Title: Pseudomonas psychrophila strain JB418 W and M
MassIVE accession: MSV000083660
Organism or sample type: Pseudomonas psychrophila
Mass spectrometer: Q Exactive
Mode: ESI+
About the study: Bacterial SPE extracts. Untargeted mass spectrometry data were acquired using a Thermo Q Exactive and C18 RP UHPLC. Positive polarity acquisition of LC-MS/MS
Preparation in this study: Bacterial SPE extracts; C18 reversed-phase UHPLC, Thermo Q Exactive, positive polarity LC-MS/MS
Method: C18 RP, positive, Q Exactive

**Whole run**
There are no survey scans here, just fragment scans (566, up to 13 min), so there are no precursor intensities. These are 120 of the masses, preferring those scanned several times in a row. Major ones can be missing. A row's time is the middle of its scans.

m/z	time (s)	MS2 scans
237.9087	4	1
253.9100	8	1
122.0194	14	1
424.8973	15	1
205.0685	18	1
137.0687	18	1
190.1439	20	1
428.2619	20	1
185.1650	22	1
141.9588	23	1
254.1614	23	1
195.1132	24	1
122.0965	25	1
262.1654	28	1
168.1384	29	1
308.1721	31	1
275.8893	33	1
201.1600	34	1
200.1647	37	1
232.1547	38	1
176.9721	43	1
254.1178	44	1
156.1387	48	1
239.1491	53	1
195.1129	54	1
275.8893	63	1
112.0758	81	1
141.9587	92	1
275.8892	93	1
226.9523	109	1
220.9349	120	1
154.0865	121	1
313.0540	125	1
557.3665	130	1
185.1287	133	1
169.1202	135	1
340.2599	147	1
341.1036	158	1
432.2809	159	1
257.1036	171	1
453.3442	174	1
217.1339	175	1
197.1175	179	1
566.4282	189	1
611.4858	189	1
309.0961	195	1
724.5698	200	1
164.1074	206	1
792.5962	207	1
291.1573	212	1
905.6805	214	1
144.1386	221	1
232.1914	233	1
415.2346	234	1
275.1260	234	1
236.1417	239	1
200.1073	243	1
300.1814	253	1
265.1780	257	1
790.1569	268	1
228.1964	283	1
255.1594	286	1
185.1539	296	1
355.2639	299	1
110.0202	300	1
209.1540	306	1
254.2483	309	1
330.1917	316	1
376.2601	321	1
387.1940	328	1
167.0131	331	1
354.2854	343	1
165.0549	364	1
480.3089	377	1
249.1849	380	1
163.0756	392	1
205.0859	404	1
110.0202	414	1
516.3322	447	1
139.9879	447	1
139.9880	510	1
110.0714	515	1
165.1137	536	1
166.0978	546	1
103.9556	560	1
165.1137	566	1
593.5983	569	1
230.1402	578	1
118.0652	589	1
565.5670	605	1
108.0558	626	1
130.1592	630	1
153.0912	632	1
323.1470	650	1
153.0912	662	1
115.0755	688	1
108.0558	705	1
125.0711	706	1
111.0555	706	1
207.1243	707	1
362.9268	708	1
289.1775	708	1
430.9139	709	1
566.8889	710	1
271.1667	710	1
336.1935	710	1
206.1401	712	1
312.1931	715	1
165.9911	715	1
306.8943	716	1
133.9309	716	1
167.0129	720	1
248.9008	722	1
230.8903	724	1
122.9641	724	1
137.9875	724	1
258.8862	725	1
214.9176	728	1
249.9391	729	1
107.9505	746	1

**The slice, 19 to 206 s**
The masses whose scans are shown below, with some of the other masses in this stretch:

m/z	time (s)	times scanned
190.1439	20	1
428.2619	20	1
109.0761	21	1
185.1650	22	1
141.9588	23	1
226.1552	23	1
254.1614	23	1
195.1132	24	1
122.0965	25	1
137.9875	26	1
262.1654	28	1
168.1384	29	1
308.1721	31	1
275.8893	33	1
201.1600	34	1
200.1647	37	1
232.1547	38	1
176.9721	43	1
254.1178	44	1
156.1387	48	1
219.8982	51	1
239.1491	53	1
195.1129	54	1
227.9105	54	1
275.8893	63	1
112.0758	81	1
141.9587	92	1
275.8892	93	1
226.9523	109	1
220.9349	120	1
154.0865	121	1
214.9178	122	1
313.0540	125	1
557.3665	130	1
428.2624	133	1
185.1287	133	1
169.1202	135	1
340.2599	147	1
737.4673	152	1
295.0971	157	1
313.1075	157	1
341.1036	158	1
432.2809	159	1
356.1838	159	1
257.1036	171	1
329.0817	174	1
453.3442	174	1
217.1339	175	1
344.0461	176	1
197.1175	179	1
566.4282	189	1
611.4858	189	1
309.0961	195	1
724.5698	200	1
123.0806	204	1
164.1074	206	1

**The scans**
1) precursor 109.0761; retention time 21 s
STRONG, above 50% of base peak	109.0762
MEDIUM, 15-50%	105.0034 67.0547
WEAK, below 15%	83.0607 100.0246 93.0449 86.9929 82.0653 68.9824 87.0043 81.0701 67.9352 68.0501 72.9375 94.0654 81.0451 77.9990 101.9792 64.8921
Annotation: Ion C6H9N2+, likely [M+H]+ of C6H8N2; structure open.

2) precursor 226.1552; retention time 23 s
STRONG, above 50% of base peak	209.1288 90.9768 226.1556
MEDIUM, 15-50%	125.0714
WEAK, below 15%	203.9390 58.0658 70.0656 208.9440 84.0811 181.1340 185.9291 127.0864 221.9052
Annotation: Ion C11H20N3O2+, likely [M+H]+ of C11H19N3O2; structure open.
Peak assignments:
  226.1556 = precursor
  209.1288 = C11H17N2O2+ loss of NH3
  181.1340 = C10H17N2O+ loss of CH3NO
  125.0714 = C6H9N2O+ loss of C5H11NO
  84.0811 = C5H10N+ loss of C6H10N2O2
  70.0656 = C4H8N+ loss of C7H12N2O2
  58.0658 = C3H8N+ loss of C8H12N2O2
Candidates for C11H19N3O2 [M+H]+, with the chance of each:
  NCCCCC1NC(=O)C2CCCN2C1=O: 18%
  not listed: 82%

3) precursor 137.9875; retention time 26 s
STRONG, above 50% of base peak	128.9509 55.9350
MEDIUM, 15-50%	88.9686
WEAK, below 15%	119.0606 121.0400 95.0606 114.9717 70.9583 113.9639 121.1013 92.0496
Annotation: Likely inorganic or metal-containing ion.

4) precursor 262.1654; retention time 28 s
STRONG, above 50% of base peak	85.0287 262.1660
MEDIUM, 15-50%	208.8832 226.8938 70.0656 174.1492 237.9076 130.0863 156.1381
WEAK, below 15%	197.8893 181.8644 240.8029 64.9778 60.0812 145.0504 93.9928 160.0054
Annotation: Fragments are those of a acylcarnitine. Mass fits CAR 5:0;O, C12H23NO5, as [M+H]+.
Peak assignments:
  262.1660 = precursor
  174.1492 = C9H20NO2+ loss of C3H4O3
  156.1381 = C9H18NO+ loss of C3H6O4
  145.0504 = C6H9O4+ loss of C6H15NO
  130.0863 = C6H12NO2+ loss of C6H12O3
  93.9928 = C4NO2+
  85.0287 = C4H5O2+ loss of C8H19NO3
  70.0656 = C4H8N+ loss of C8H16O5
  60.0812 = C3H10N+

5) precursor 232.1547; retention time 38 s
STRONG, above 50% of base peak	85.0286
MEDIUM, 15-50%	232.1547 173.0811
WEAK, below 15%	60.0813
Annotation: Level 3: CAR 4:0 | C11H21NO4 | [M+H]+.
Peak assignments:
  232.1547 = precursor
  173.0811 = C8H13O4+ loss of C3H9N
  85.0286 = C4H5O2+ loss of C7H17NO2
  60.0813 = C3H10N+ loss of C8H12O4

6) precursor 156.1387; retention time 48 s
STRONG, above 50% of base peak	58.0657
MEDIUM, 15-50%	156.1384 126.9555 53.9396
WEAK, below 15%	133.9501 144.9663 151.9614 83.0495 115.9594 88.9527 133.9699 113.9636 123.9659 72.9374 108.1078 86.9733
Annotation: [M+H]+ of C9H17NO; best candidate, uncertain: Triacetonamine, CC1(C)CC(=O)CC(C)(C)N1.
Peak assignments:
  156.1384 = precursor
  83.0495 = C5H7O+ loss of C4H11N
  58.0657 = C3H8N+ loss of C6H10O
Candidates for C9H17NO [M+H]+, with the chance of each:
  Triacetonamine, CC1(C)CC(=O)CC(C)(C)N1: 63%
  1-ethyl-2,2-dimethylpiperidin-4-one, CCN1CCC(=O)CC1(C)C: 6%
  6-amino-2,6-dimethylhept-2-en-4-one, CC(C)=CC(=O)CC(C)(C)N: 3%
  6-amino-2-methyloct-2-en-4-one, CCC(N)CC(=O)C=C(C)C: 3%
  not listed: 25%

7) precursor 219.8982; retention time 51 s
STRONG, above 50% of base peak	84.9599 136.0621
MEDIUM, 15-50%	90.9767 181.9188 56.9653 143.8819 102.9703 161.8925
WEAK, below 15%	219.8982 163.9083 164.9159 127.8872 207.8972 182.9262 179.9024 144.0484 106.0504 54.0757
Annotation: Likely inorganic or metal-containing ion.

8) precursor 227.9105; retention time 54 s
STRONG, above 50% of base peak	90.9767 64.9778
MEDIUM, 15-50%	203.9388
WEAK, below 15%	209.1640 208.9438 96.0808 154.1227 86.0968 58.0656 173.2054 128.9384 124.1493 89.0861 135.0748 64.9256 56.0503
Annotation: Likely inorganic or metal-containing ion.

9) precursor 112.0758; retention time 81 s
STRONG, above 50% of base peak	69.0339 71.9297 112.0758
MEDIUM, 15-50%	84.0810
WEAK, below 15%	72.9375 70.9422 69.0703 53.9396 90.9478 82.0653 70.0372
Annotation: Best ion formula, uncertain: C6H10NO+. This spectrum alone may not be enough to confirm it.
Peak assignments:
  112.0758 = precursor
  84.0810 = C5H10N+ loss of CO
  69.0703 = C5H9+ loss of HNCO
  69.0339 = C4H5O+ loss of C2H5N

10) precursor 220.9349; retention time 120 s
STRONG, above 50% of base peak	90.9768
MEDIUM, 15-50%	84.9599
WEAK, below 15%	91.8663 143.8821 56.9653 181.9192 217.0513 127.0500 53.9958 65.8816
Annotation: Likely inorganic or metal-containing ion.

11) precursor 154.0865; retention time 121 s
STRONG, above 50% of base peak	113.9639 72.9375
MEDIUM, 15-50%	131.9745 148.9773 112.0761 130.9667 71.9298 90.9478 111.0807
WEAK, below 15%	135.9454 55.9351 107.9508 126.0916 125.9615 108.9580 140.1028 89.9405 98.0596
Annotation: Best ion formula, uncertain: C8H12NO2+. Some main peaks are unassigned, so the spectrum may be mixed.

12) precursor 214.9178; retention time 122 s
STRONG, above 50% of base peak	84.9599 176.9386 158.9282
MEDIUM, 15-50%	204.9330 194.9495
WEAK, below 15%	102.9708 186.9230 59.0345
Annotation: Likely inorganic or metal-containing ion.

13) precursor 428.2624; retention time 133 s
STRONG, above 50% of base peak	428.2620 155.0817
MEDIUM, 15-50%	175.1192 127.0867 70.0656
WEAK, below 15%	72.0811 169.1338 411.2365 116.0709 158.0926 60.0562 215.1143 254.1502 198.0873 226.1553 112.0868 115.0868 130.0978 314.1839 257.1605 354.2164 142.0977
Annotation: Ion C18H34N7O5+, likely [M+H]+ of C18H33N7O5; structure open.
Peak assignments:
  428.2620 = precursor
  411.2365 = C18H31N6O5+ loss of NH3
  257.1605 = C11H21N4O3+ loss of C7H13N3O2
  254.1502 = C12H20N3O3+ loss of C6H14N4O2
  226.1553 = C11H20N3O2+
  215.1143 = C8H15N4O3+
  198.0873 = C8H12N3O3+
  175.1192 = C6H15N4O2+
  169.1338 = C9H17N2O+
  158.0926 = C6H12N3O2+
  155.0817 = C7H11N2O2+
  142.0977 = C6H12N3O+
  130.0978 = C5H12N3O+
  127.0867 = C6H11N2O+
  116.0709 = C5H10NO2+
  115.0868 = C5H11N2O+
  112.0868 = C5H10N3+
  72.0811 = C4H10N+
  70.0656 = C4H8N+

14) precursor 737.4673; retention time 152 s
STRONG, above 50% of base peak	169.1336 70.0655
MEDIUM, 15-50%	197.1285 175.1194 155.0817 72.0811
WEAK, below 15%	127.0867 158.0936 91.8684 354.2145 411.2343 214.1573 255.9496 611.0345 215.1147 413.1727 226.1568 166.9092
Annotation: Fragments with one fitting formula: 169.1336 C9H17N2O+, 155.0817 C7H11N2O2+, 127.0867 C6H11N2O+, 72.0811 C4H10N+, 70.0655 C4H8N+. Commonly read as 70.0655 (proline immonium), though other structures fit.

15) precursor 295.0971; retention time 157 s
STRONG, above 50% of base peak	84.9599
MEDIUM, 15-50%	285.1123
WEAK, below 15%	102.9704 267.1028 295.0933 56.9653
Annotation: Likely calcium adduct ion: CaC12H19N2O4+.

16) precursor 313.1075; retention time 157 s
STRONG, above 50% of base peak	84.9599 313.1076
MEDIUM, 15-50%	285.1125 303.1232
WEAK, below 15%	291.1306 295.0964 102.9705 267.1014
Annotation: Mass differences fit H2O to 295.0964, CO to 285.1125.

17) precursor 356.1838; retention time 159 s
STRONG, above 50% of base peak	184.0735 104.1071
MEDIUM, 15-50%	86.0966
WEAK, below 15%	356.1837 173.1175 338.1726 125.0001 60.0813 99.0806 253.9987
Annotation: Probably LPC 6:0, C14H30NO7P, as [M+H]+.
Peak assignments:
  356.1837 = precursor
  338.1726 = C14H29NO6P+ loss of H2O
  184.0735 = C5H15NO4P+ loss of C9H16O3
  173.1175 = C9H17O3+ loss of C5H14NO4P
  125.0001 = C2H6O4P+
  104.1071 = C5H14NO+
  86.0966 = C5H12N+
  60.0813 = C3H10N+

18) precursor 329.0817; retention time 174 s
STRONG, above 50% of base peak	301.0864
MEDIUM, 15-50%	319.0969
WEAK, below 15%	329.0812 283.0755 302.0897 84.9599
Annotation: Best ion formula, uncertain: C21H13O4+.
Peak assignments:
  329.0812 = precursor
  301.0864 = C20H13O3+ loss of CO
  283.0755 = C20H11O2+ loss of CH2O2

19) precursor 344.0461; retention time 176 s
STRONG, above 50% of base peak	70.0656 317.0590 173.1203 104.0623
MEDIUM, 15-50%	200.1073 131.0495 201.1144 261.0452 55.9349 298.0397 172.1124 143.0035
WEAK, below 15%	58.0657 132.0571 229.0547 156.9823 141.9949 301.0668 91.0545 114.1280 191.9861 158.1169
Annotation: Mass differences fit CH2O2 to 298.0397. Fragments with one fitting formula: 114.1280 C7H16N+, 91.0545 C7H7+, 70.0656 C4H8N+. Commonly read as 70.0656 (proline immonium), though other structures fit.

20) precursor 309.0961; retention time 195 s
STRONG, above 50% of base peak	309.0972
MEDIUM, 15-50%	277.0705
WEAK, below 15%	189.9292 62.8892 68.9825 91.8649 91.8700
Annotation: Ion C14H14N4NaO3+, likely [M+Na]+ of C14H14N4O3; structure open. Class: Pteridines and derivatives. This ion alone may not settle the call.
Peak assignments:
  309.0972 = precursor
  277.0705 = C13H10N4NaO2+ loss of CH4O

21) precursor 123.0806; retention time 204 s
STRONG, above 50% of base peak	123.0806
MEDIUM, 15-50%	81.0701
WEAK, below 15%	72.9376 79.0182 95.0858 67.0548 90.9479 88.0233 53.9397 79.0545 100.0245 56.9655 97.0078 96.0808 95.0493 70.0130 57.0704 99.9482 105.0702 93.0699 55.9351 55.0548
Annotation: Ion C8H11O+, likely [M+H]+ of C8H10O; structure open.
Peak assignments:
  123.0806 = precursor
  105.0702 = C8H9+ loss of H2O
  95.0858 = C7H11+ loss of CO
  95.0493 = C6H7O+ loss of C2H4
  93.0699 = C7H9+ loss of CH2O
  81.0701 = C6H9+ loss of C2H2O
  79.0545 = C6H7+ loss of C2H4O
  79.0182 = C5H3O+ loss of C3H8
  67.0548 = C5H7+ loss of C3H4O
  57.0704 = C4H9+ loss of C4H2O
  55.0548 = C4H7+ loss of C4H4O

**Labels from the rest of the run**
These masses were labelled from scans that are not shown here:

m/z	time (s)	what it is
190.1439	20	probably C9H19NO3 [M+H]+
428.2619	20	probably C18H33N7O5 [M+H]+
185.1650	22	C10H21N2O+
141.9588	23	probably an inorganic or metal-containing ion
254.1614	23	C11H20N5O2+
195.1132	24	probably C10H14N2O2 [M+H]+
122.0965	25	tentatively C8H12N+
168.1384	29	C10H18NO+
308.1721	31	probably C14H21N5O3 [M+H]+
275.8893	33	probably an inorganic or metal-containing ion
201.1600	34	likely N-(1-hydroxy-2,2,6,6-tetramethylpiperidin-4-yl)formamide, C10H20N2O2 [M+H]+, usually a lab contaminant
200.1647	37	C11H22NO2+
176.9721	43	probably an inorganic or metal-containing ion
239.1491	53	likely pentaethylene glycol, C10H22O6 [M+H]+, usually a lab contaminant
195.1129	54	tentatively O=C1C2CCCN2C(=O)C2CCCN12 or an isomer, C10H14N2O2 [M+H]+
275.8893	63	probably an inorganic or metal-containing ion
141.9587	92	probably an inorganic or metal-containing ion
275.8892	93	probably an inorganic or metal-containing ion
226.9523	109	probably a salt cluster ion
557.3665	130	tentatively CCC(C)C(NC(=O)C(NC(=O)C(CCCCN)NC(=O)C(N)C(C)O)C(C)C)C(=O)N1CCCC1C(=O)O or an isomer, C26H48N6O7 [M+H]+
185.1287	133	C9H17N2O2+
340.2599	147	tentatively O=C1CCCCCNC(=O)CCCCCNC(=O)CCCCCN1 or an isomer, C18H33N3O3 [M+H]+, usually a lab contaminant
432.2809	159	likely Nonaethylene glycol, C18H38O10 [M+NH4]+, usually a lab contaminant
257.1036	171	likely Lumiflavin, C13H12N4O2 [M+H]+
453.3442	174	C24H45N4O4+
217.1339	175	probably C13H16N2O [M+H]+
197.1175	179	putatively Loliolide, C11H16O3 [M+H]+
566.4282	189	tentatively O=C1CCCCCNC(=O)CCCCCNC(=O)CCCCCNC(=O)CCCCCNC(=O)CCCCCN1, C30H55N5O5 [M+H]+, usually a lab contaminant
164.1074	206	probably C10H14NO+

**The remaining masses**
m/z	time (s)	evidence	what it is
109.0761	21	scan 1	probably C6H8N2 [M+H]+
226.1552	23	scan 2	probably C11H19N3O2 [M+H]+
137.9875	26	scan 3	probably an inorganic or metal-containing ion
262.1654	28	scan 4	CAR 5:0;O, C12H23NO5 [M+H]+
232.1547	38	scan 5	CAR 4:0, C11H21NO4 [M+H]+
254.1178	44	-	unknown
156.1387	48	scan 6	tentatively Triacetonamine, C9H17NO [M+H]+, usually a lab contaminant
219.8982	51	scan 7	probably an inorganic or metal-containing ion
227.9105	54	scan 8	probably an inorganic or metal-containing ion
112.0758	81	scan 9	tentatively C6H10NO+
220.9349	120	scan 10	probably an inorganic or metal-containing ion
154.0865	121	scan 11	tentatively C8H12NO2+ (the spectrum may be mixed)
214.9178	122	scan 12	probably an inorganic or metal-containing ion
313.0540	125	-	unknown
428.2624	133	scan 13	probably C18H33N7O5 [M+H]+
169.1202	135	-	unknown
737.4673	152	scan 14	unknown
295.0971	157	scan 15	probably a calcium adduct ion
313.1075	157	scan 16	unknown
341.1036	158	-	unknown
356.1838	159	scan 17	likely LPC 6:0, C14H30NO7P [M+H]+
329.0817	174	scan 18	tentatively C21H13O4+
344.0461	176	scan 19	unknown
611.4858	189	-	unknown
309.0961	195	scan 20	probably C14H14N4O3 [M+Na]+
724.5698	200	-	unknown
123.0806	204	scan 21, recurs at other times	probably C8H10O [M+H]+ (perhaps background, or a peak's tail)